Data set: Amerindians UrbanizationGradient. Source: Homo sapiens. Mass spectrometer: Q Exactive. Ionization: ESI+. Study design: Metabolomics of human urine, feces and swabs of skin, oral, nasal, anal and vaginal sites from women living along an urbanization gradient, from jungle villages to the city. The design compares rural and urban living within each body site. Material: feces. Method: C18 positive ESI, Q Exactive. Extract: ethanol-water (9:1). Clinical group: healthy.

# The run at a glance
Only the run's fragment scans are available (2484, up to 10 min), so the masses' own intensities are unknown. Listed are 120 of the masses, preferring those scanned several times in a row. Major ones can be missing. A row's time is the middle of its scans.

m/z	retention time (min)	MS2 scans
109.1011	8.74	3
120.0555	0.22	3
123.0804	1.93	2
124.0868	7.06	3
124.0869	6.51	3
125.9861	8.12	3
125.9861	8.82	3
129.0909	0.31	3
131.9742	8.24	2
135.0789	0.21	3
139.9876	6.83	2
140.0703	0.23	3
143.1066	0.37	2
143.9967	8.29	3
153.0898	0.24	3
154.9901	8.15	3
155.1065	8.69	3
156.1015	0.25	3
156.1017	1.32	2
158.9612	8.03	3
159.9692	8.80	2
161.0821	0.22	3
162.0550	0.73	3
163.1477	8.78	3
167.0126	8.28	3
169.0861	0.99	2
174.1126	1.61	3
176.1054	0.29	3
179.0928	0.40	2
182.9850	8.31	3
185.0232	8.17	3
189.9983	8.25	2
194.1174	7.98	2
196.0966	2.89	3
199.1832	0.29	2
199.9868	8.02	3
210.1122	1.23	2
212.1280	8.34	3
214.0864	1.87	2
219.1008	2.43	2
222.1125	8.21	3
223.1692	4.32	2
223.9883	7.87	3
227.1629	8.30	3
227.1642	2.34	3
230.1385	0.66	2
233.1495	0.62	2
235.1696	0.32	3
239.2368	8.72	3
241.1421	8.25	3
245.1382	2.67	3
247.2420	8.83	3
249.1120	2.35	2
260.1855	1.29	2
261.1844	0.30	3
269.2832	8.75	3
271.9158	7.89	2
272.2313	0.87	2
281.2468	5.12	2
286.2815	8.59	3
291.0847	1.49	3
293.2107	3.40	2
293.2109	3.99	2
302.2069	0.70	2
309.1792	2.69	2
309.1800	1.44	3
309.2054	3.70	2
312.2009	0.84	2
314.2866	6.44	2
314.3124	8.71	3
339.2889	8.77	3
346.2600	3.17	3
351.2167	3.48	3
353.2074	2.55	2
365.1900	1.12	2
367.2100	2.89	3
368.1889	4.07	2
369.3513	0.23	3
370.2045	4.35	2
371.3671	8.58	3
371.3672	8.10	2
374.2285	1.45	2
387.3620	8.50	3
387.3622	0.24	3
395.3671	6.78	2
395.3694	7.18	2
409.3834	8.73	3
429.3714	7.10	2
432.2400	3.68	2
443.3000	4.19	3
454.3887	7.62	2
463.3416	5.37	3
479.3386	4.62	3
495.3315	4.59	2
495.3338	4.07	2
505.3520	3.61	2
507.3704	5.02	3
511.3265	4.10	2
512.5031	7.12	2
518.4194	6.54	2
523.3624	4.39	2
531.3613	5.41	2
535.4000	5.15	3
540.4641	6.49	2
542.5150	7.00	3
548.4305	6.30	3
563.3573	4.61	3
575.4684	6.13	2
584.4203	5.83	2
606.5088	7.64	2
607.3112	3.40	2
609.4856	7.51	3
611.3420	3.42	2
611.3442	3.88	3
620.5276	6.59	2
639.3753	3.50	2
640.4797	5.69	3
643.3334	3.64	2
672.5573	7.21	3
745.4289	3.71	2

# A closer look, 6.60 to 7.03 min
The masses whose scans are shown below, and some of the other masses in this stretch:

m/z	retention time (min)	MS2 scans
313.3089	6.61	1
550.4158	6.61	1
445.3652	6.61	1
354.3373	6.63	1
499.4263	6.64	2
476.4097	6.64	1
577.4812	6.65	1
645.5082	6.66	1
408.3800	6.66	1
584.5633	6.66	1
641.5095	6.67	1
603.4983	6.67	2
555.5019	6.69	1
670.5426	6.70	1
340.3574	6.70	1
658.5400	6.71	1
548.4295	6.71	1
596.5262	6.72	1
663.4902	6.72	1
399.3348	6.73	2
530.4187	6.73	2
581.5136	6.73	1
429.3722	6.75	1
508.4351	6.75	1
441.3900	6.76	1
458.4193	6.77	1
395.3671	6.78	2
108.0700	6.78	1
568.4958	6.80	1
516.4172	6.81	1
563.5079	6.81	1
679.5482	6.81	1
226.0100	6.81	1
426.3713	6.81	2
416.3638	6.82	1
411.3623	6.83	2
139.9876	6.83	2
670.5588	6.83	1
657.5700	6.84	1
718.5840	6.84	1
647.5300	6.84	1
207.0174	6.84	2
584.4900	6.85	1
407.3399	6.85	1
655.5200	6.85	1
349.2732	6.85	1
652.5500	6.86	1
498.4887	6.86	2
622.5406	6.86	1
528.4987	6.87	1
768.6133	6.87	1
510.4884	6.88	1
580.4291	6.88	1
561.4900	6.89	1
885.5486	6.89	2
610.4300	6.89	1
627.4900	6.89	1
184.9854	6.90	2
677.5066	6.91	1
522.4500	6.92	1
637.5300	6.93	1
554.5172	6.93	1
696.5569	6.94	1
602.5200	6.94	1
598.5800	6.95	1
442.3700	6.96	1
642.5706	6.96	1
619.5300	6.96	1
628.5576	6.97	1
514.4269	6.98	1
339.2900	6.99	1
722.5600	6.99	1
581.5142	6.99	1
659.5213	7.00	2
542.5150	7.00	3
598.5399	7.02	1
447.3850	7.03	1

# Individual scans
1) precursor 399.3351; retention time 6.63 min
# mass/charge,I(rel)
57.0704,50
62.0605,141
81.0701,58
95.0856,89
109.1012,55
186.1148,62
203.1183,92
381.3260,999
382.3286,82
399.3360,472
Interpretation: Tentative composition C26H43N2O+.
Annotated peaks:
57.0704 = C4H9+
62.0605 = C2H8NO+
81.0701 = C6H9+
95.0856 = C7H11+
109.1012 = C8H13+
203.1183 = C12H15N2O+ loss of C14H28
381.3260 = C26H41N2+ loss of H2O
399.3360 = C26H43N2O+ precursor

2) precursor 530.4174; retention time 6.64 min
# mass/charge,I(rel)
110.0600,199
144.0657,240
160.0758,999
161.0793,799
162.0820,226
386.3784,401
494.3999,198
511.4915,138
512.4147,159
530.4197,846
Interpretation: Tentative composition C33H56NO4+. Another ion of the same compound would help confirm this.
Annotated peaks:
110.0600 = C6H8NO+
144.0657 = C6H10NO3+
160.0758 = C10H10NO+
386.3784 = C27H48N+ loss of C6H8O4
494.3999 = C33H52NO2+ loss of 2 H2O
530.4197 = C33H56NO4+ precursor

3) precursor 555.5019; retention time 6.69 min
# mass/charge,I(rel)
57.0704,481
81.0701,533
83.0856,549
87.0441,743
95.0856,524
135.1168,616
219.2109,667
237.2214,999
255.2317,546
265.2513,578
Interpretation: Likely formula C34H66O5 ([M+H]+, ion C34H67O5+).
Annotated peaks:
57.0704 = C4H9+
81.0701 = C6H9+
83.0856 = C6H11+
87.0441 = C4H7O2+
95.0856 = C7H11+
219.2109 = C16H27+
237.2214 = C16H29O+
255.2317 = C16H31O2+
265.2513 = C18H33O+

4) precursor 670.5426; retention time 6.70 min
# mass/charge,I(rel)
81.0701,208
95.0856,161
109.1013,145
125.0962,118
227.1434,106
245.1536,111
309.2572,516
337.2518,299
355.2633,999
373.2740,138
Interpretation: Likely formula C42H68O5 ([M+NH4]+, ion C42H72NO5+).
Candidates for C42H68O5 [M+NH4]+, with the chance of each:
CCCCCC=CCC=CCCCCCCCC(=O)OC1CCC2(C)C(CCC3C2CC(=O)C2(C)C(C(C)CCC(=O)O)CCC32)C1 (in silico) (17%)
not listed (83%)
Annotated peaks:
81.0701 = C6H9+
95.0856 = C7H11+
109.1013 = C8H13+
125.0962 = C8H13O+
227.1434 = C16H19O+
245.1536 = C16H21O2+
309.2572 = C23H33+
337.2518 = C24H33O+
355.2633 = C24H35O2+
373.2740 = C24H37O3+

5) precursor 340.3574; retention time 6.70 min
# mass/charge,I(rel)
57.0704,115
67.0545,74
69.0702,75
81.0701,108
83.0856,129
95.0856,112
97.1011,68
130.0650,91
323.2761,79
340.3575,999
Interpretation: Likely formula C22H45NO ([M+H]+, ion C22H46NO+).
Candidates for C22H45NO [M+H]+, with the chance of each:
Docosanamide, CCCCCCCCCCCCCCCCCCCCCC(N)=O (23%)
not listed (77%)
Annotated peaks:
57.0704 = C4H9+
67.0545 = C5H7+
69.0702 = C5H9+
81.0701 = C6H9+
83.0856 = C6H11+
95.0856 = C7H11+
97.1011 = C7H13+
340.3575 = C22H46NO+ precursor

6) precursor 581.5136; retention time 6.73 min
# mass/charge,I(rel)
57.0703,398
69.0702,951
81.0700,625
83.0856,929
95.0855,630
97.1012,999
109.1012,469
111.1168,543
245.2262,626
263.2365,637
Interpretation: Tentative composition C36H69O5+.
Annotated peaks:
57.0703 = C4H9+
69.0702 = C5H9+
81.0700 = C6H9+
83.0856 = C6H11+
95.0855 = C7H11+
97.1012 = C7H13+
109.1012 = C8H13+
111.1168 = C8H15+
245.2262 = C18H29+
263.2365 = C18H31O+

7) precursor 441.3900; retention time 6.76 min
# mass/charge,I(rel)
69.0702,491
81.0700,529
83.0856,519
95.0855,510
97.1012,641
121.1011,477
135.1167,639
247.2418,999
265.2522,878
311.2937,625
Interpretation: Formula only (level 4): C27H52O4, [M+H]+.
Annotated peaks:
69.0702 = C5H9+
81.0700 = C6H9+
83.0856 = C6H11+
95.0855 = C7H11+
97.1012 = C7H13+
265.2522 = C18H33O+ loss of C9H20O3
311.2937 = C20H39O2+ loss of C7H14O2

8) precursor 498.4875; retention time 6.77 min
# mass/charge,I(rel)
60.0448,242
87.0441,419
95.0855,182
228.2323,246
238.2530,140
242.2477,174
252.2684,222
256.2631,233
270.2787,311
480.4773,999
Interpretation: Likely formula C31H63NO3 ([M+H]+, ion C31H64NO3+).
Annotated peaks:
60.0448 = C2H6NO+
87.0441 = C4H7O2+
95.0855 = C7H11+
228.2323 = C14H30NO+
238.2530 = C16H32N+
242.2477 = C15H32NO+
252.2684 = C17H34N+
256.2631 = C16H34NO+
270.2787 = C17H36NO+
480.4773 = C31H62NO2+ loss of H2O

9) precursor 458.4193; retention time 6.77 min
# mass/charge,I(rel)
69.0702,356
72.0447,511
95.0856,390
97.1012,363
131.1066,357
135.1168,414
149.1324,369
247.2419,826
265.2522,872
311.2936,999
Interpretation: Comes out with scan 7, and together they fit one molecule, C27H52O4, as [M+H]+ there and [M+NH4]+ here. The ion is then C27H56NO4+.
Annotated peaks:
69.0702 = C5H9+
95.0856 = C7H11+
97.1012 = C7H13+
131.1066 = C7H15O2+
149.1324 = C11H17+
247.2419 = C18H31+
311.2936 = C20H39O2+ loss of C7H17NO2

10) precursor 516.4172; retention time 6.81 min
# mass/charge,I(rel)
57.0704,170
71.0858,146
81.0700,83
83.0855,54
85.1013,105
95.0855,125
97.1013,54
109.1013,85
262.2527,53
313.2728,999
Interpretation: By mass alone: 109.1013 C8H13+, 97.1013 C7H13+, 95.0855 C7H11+, 85.1013 C6H13+, 83.0855 C6H11+, 81.0700 C6H9+, 71.0858 C5H11+, 57.0704 C4H9+. Formula candidates: C29H59NO4P+, score 0.23.

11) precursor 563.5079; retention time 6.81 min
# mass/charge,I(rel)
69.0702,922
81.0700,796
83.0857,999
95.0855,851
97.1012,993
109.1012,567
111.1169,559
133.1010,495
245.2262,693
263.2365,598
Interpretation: Ion formula C36H67O4+; adduct and structure open.
Annotated peaks:
69.0702 = C5H9+
81.0700 = C6H9+
83.0857 = C6H11+
95.0855 = C7H11+
97.1012 = C7H13+
109.1012 = C8H13+
111.1169 = C8H15+
245.2262 = C18H29+
263.2365 = C18H31O+

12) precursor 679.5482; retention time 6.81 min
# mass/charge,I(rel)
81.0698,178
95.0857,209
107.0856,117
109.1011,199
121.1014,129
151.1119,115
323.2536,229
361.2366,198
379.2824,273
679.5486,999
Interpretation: By mass alone: 109.1011 C8H13+, 107.0856 C8H11+, 95.0857 C7H11+, 81.0698 C6H9+.

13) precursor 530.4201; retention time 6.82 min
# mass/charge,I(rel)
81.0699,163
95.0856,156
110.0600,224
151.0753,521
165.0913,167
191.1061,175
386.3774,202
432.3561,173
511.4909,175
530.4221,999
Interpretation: Tentative composition C31H57NNaO4+. Another ion of the same compound would help confirm this.
Annotated peaks:
81.0699 = C6H9+
95.0856 = C7H11+
110.0600 = C6H8NO+
151.0753 = C9H11O2+
165.0913 = C10H13O2+
191.1061 = C12H15O2+
530.4221 = C31H57NNaO4+ precursor

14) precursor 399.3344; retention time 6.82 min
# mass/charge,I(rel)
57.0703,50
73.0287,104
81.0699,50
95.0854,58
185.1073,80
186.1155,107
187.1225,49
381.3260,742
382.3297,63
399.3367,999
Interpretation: Tentative composition C26H43N2O+.
Annotated peaks:
57.0703 = C4H9+
81.0699 = C6H9+
95.0854 = C7H11+
185.1073 = C12H13N2+
186.1155 = C12H14N2+•
187.1225 = C12H15N2+
381.3260 = C26H41N2+ loss of H2O
399.3367 = C26H43N2O+ precursor

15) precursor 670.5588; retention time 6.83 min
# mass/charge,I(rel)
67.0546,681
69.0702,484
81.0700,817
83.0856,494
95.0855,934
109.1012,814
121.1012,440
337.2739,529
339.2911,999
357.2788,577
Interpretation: Tentative composition C39H76NO7+.
Annotated peaks:
67.0546 = C5H7+
69.0702 = C5H9+
81.0700 = C6H9+
83.0856 = C6H11+
95.0855 = C7H11+
109.1012 = C8H13+
337.2739 = C21H37O3+
339.2911 = C21H39O3+
357.2788 = C24H37O2+

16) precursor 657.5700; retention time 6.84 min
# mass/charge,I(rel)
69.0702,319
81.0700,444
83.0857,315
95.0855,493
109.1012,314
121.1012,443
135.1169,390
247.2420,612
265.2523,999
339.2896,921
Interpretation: By mass alone: 109.1012 C8H13+, 95.0855 C7H11+, 83.0857 C6H11+, 81.0700 C6H9+, 69.0702 C5H9+. Formula candidates: C39H77O7+, score 0.24.

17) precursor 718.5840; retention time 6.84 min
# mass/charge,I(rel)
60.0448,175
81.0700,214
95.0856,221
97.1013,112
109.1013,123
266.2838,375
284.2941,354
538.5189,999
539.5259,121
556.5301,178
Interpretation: A weak lead: HexCer 34:0;O3, C40H79NO9, [M+H]+.
Annotated peaks:
60.0448 = C2H6NO+
81.0700 = C6H9+
95.0856 = C7H11+
97.1013 = C7H13+
109.1013 = C8H13+
266.2838 = C18H36N+
284.2941 = C18H38NO+
538.5189 = C34H68NO3+ loss of C6H12O6
556.5301 = C34H70NO4+ loss of C6H10O5

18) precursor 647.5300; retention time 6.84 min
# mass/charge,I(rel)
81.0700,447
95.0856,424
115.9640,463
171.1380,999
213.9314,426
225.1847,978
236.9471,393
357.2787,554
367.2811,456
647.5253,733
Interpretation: By mass alone: 95.0856 C7H11+, 81.0700 C6H9+.

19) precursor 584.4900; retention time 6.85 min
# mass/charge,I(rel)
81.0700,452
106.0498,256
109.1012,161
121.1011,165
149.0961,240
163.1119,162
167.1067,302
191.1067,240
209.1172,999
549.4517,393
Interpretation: Precursor loses H2O + NH3 to 549.4517. By mass alone: 109.1012 C8H13+, 106.0498 C3H8NO3+, 81.0700 C6H9+. Formula candidates: C34H66NO6+, score 0.37.

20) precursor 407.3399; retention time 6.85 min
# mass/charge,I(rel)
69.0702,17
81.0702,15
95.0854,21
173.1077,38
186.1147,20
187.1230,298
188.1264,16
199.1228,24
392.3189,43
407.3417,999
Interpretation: By mass alone: 95.0854 C7H11+, 69.0702 C5H9+. Formula candidates: C28H43N2+, score 0.23.

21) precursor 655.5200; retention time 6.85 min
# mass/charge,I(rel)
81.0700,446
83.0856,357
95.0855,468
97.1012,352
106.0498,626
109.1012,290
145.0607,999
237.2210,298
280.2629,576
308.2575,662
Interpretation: Likely formula C37H70N2O7 ([M+H]+, ion C37H71N2O7+).
Annotated peaks:
81.0700 = C6H9+
83.0856 = C6H11+
95.0855 = C7H11+
97.1012 = C7H13+
106.0498 = C3H8NO3+
109.1012 = C8H13+
145.0607 = C5H9N2O3+
237.2210 = C16H29O+
280.2629 = C18H34NO+
308.2575 = C19H34NO2+

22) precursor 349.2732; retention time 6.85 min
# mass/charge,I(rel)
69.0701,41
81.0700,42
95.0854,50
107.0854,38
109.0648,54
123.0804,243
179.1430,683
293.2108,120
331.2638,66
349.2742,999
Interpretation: Ion formula C22H37O3+; adduct and structure open.
Annotated peaks:
69.0701 = C5H9+
81.0700 = C6H9+
95.0854 = C7H11+
107.0854 = C8H11+
109.0648 = C7H9O+
123.0804 = C8H11O+
179.1430 = C12H19O+ loss of C10H18O2
293.2108 = C18H29O3+ loss of C4H8
331.2638 = C22H35O2+ loss of H2O
349.2742 = C22H37O3+ precursor

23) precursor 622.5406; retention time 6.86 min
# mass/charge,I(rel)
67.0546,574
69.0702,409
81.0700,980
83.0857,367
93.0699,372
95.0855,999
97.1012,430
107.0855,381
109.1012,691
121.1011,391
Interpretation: Tentative composition C38H72NO5+.
Annotated peaks:
67.0546 = C5H7+
69.0702 = C5H9+
81.0700 = C6H9+
83.0857 = C6H11+
93.0699 = C7H9+
95.0855 = C7H11+
97.1012 = C7H13+
107.0855 = C8H11+
109.1012 = C8H13+

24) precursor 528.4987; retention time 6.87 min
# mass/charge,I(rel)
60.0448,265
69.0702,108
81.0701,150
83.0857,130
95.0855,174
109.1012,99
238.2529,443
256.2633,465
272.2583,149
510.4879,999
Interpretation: Likely formula C32H65NO4 ([M+H]+, ion C32H66NO4+).
Annotated peaks:
60.0448 = C2H6NO+
69.0702 = C5H9+
81.0701 = C6H9+
83.0857 = C6H11+
95.0855 = C7H11+
109.1012 = C8H13+
238.2529 = C16H32N+
256.2633 = C16H34NO+
272.2583 = C16H34NO2+
510.4879 = C32H64NO3+ loss of H2O

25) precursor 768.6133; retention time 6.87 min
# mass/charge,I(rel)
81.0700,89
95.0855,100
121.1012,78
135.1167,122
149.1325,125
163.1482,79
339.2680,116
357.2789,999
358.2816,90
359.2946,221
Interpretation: Tentatively CC(CCC(=O)O)C1CCC2C3CCC4CC(OC(=O)CCC(C)C5CCC6C7C(O)CC8CC(O)CCC8(C)C7CCC56C)CCC4(C)C3CCC12C or a related isomer (C48H78O6, [M+NH4]+). Class: Steroids and steroid derivatives.
Candidates for C48H78O6 [M+NH4]+, with the chance of each:
CC(CCC(=O)O)C1CCC2C3CCC4CC(OC(=O)CCC(C)C5CCC6C7C(O)CC8CC(O)CCC8(C)C7CCC56C)CCC4(C)C3CCC12C (6%)
CC(CCC(=O)O)C1CCC2C3CCC4CC(OC(=O)CCC(C)C5CCC6C7CC(O)C8CC(O)CCC8(C)C7CCC56C)CCC4(C)C3CCC12C (5%)
CC(CCC(=O)OC1CCC2(C)C(C1)CC(O)C1C2CCC2(C)C(C(C)CCC(=O)O)CCC12)C1CCC2C3C(O)CC4CCCCC4(C)C3CCC12C (4%)
not listed (85%)
Annotated peaks:
81.0700 = C6H9+
95.0855 = C7H11+
149.1325 = C11H17+
163.1482 = C12H19+
339.2680 = C24H35O+
357.2789 = C24H37O2+
359.2946 = C24H39O2+

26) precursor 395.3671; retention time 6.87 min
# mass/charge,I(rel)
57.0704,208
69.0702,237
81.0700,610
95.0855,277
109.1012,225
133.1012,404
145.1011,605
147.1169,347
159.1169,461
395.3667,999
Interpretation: Likely formula C29H50O2 ([M+H-2H2O]+, ion C29H47+).
Annotated peaks:
57.0704 = C4H9+
69.0702 = C5H9+
81.0700 = C6H9+
95.0855 = C7H11+
109.1012 = C8H13+
145.1011 = C11H13+
147.1169 = C11H15+
159.1169 = C12H15+
395.3667 = C29H47+ precursor

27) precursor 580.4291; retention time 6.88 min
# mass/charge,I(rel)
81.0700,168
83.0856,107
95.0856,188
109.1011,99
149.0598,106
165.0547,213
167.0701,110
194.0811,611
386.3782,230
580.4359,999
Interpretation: By mass alone: 109.1011 C8H13+, 95.0856 C7H11+, 83.0856 C6H11+, 81.0700 C6H9+. Formula candidates: C30H63NO7P+, score 0.11.

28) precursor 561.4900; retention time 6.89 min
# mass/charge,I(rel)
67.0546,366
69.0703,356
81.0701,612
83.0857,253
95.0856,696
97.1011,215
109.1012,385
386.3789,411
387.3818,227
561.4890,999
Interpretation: Ion formula C36H65O4+; adduct and structure open.
Candidates for C36H66O5 [M+H-H2O]+, with the chance of each:
CCCCCCC(O)CC=CCCCCCCCC(=O)OC(=O)CCCCCCCC=CCC(O)CCCCCC (4%)
CCCCCC=CCC(CCCCCCCCC(=O)O)OC(CC=CCCCCC)CCCCCCCCC(=O)O (4%)
CCCCCCC(CC=CCCCCCCCC(=O)O)OC(CC=CCCCCCCCC(=O)O)CCCCCC (4%)
CCCCCCC(O)CC=CCCCCCCCC(=O)OC(CC=CCCCCCCCC(=O)O)CCCCCC (3%)
not listed (85%)
Annotated peaks:
67.0546 = C5H7+
69.0703 = C5H9+
81.0701 = C6H9+
83.0857 = C6H11+
95.0856 = C7H11+
97.1011 = C7H13+
109.1012 = C8H13+
387.3818 = C24H51O3+ loss of C12H14O
561.4890 = C36H65O4+ precursor

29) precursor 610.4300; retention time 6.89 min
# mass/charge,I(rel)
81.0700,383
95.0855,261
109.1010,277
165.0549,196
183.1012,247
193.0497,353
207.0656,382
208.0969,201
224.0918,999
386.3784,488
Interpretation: By mass alone: 109.1010 C8H13+, 95.0855 C7H11+, 81.0700 C6H9+. Formula candidates: C34H60NO8+, score 0.43.

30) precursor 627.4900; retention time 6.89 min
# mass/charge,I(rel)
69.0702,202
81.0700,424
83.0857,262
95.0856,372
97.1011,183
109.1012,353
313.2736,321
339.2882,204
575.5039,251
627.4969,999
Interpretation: Tentative composition C38H68NaO5+.
Annotated peaks:
69.0702 = C5H9+
81.0700 = C6H9+
83.0857 = C6H11+
95.0856 = C7H11+
97.1011 = C7H13+
109.1012 = C8H13+
313.2736 = C19H37O3+
627.4969 = C38H68NaO5+ precursor

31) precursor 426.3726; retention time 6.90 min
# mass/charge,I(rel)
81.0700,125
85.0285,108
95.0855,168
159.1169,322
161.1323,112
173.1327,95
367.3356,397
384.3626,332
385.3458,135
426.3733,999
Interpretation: Tentative composition C29H48NO+.
Candidates, with the chance of each:
CC(=O)NC1CCC2(C)C(=CC=C3C2CCC2(C)C3CCC2C(C)CCCC(C)C)C1 as [M+H]+ (7%)
CC(=O)NC1CC2C3CCC(C(C)CCCC(C)C)C3(C)CCC2C2(C)CCC(O)CC12O as [M+H-2H2O]+ (4%)
not listed (89%)
Annotated peaks:
81.0700 = C6H9+
95.0855 = C7H11+
159.1169 = C12H15+
161.1323 = C12H17+
173.1327 = C13H17+
367.3356 = C27H43+ loss of C2H5NO
384.3626 = C27H46N+ loss of C2H2O
385.3458 = C27H45O+ loss of C2H3N
426.3733 = C29H48NO+ precursor

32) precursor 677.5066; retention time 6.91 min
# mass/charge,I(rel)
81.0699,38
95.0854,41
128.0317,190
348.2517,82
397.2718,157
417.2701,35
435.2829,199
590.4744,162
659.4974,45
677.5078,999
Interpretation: Comes out with scan 21, and the two masses fit one molecule, C37H70N2O7, as [M+H]+ there and [M+Na]+ here. So this ion is probably C37H70N2NaO7+.
Annotated peaks:
81.0699 = C6H9+
95.0854 = C7H11+
128.0317 = C3H7NNaO3+
397.2718 = C21H37N2O5+
435.2829 = C22H40N2NaO5+
659.4974 = C37H68N2NaO6+ loss of H2O
677.5078 = C37H70N2NaO7+ precursor

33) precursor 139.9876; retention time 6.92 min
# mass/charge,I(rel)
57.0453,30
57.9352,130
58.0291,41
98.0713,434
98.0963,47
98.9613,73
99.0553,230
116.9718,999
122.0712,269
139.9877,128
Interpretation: Reads as inorganic or metal-containing ion. A better scan would help confirm this.

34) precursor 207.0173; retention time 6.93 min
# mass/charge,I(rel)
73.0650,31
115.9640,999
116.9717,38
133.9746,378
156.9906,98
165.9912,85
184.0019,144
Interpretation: Reads as inorganic or metal-containing ion. A better scan would help confirm this.

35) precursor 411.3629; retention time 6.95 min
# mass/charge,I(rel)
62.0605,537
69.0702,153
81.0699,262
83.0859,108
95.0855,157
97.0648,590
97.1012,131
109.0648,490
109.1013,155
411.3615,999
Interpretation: Tentative composition C29H47O+. Class: Steroids and steroid derivatives.
Candidates for C29H46O [M+H]+, with the chance of each:
Stigmasta-4,22-dien-3-one, CCC(C=CC(C)C1CCC2C3CCC4=CC(=O)CCC4(C)C3CCC12C)C(C)C (20%)
C=C(CCC(C)C1CCC2C3CCC4=CC(=O)CCC4(C)C3CCC12C)C(C)(C)C (5%)
C=C(CCC(C)C1CCC2C3CCC4=CC(=O)CCC4(C)C3CCC12C)C(C)CC (4%)
not listed (71%)
Annotated peaks:
69.0702 = C5H9+
81.0699 = C6H9+
83.0859 = C6H11+
95.0855 = C7H11+
97.0648 = C6H9O+
97.1012 = C7H13+
109.0648 = C7H9O+
109.1013 = C8H13+
411.3615 = C29H47O+ precursor

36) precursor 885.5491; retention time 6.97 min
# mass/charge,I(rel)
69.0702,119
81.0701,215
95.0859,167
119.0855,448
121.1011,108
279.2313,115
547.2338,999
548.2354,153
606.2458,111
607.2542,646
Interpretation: Tentative composition C55H73N4O6+.
Candidates for C55H72N4O6 [M+H]+, with the chance of each:
Pheophytin-b, C=Cc1c(C)c2cc3nc(c4c5[nH]c(cc6nc(cc1[nH]2)C(C=O)=C6CC)c(C)c5C(=O)C4C(=O)OC)C(CCC(=O)OCC=C(C)CCCC(C)CCCC(C)CCCC(C)C)C3C (39%)
C=CC1=C(C)c2cc3[nH]c(c4c5nc(cc6[nH]c(cc1n2)c(C=O)c6CC)C(C)=C5C(=O)C4C(=O)OC)C(CCC(=O)OCC=C(C)CCCC(C)CCCC(C)CCCC(C)C)C3C (4%)
not listed (57%)
Annotated peaks:
69.0702 = C5H9+
81.0701 = C6H9+
95.0859 = C7H11+
119.0855 = C9H11+
279.2313 = C18H31O2+
547.2338 = C33H31N4O4+
606.2458 = C35H34N4O6+•
607.2542 = C35H35N4O6+

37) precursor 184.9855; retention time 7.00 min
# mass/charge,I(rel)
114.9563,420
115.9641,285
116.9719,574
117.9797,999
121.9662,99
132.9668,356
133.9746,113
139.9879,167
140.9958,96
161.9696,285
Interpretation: Reads as inorganic or metal-containing ion.

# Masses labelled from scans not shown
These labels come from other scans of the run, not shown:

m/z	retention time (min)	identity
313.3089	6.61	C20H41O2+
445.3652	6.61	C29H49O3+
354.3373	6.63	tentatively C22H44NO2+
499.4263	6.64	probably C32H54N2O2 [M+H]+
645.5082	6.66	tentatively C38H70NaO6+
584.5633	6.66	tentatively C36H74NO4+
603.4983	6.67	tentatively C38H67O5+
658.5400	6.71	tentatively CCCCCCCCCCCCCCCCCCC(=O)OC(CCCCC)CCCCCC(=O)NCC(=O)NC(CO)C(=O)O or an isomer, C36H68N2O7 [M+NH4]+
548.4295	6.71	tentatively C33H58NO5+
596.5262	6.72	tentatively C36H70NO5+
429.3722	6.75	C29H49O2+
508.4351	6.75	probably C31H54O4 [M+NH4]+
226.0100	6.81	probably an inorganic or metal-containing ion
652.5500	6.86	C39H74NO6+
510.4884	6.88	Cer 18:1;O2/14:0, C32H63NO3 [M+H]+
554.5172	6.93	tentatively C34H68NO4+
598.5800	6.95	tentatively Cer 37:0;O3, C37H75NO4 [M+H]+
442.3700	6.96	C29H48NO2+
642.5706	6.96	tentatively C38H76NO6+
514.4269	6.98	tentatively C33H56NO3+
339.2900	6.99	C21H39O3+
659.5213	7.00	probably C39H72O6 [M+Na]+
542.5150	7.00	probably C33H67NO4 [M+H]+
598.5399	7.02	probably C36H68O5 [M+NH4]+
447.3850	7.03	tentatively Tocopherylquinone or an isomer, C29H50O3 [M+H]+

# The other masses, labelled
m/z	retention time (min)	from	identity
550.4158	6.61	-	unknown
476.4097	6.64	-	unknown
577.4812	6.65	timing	probably [M+Na]+ of the molecule that gives 555.5019 (C34H66O5)
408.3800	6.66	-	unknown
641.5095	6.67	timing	probably [M+H]+ of the molecule that gives 658.5400 (C36H68N2O7)
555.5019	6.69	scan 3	probably C34H66O5 [M+H]+
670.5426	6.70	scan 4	probably C42H68O5 [M+NH4]+
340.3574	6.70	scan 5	probably C22H45NO [M+H]+
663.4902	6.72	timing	probably [M+Na]+ of the molecule that gives 658.5400 (C36H68N2O7)
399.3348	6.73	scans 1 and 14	tentatively C26H43N2O+
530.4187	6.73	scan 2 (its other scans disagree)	tentatively C33H56NO4+
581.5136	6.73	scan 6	tentatively C36H69O5+
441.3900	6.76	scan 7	probably C27H52O4 [M+H]+
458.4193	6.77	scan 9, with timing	probably [M+NH4]+ of the molecule that gives 441.3900 (C27H52O4)
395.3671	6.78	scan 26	probably C29H50O2 [M+H-2H2O]+
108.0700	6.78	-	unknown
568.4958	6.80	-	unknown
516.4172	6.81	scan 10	unknown
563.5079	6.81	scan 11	C36H67O4+
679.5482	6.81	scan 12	unknown
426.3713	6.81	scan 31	tentatively C29H48NO+
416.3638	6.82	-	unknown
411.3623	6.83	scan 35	tentatively C29H47O+
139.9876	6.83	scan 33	probably an inorganic or metal-containing ion
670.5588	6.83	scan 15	tentatively C39H76NO7+
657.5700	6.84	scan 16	unknown
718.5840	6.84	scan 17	tentatively HexCer 34:0;O3, C40H79NO9 [M+H]+
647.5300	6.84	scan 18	unknown
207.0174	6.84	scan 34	probably an inorganic or metal-containing ion
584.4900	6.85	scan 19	unknown
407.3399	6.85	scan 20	unknown
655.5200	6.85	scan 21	probably C37H70N2O7 [M+H]+
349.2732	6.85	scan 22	C22H37O3+
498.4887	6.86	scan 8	probably C31H63NO3 [M+H]+
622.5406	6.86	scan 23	tentatively C38H72NO5+
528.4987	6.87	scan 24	probably C32H65NO4 [M+H]+
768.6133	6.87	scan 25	tentatively CC(CCC(=O)O)C1CCC2C3CCC4CC(OC(=O)CCC(C)C5CCC6C7C(O)CC8CC(O)CCC8(C)C7CCC56C)CCC4(C)C3CCC12C or an isomer, C48H78O6 [M+NH4]+
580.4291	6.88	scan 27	unknown
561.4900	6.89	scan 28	C36H65O4+
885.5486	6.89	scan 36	tentatively C55H73N4O6+
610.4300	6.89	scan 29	unknown
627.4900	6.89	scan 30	tentatively C38H68NaO5+
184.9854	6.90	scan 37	probably an inorganic or metal-containing ion
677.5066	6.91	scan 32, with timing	probably [M+Na]+ of the molecule that gives 655.5200 (C37H70N2O7)
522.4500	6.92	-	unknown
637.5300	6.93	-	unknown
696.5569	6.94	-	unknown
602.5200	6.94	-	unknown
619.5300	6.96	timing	probably [M+H-H2O]+ of the molecule that gives 659.5213 (C39H72O6)
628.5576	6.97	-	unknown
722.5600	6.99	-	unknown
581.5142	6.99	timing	probably [M+H]+ of the molecule that gives 598.5399 (C36H68O5)

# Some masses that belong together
- At 6.69 min, 2 masses probably come from one molecule, C34H66O5: 555.5019 [M+H]+ and 577.4812 [M+Na]+.
- At 6.71 min, 3 masses probably come from one molecule, tentatively CCCCCCCCCCCCCCCCCCC(=O)OC(CCCCC)CCCCCC(=O)NCC(=O)NC(CO)C(=O)O or an isomer (C36H68N2O7): 658.5400 [M+NH4]+, 641.5095 [M+H]+ and 663.4902 [M+Na]+.
- At 6.76 min, 2 masses probably come from one molecule, C27H52O4: 441.3900 [M+H]+ and 458.4193 [M+NH4]+.
- At 6.85 min, 2 masses probably come from one molecule, C37H70N2O7: 655.5200 [M+H]+ and 677.5066 [M+Na]+.
- At 7.00 min, 2 masses probably come from one molecule, C39H72O6: 659.5213 [M+Na]+ and 619.5300 [M+H-H2O]+.
- At 7.02 min, 2 masses probably come from one molecule, C36H68O5: 598.5399 [M+NH4]+ and 581.5142 [M+H]+.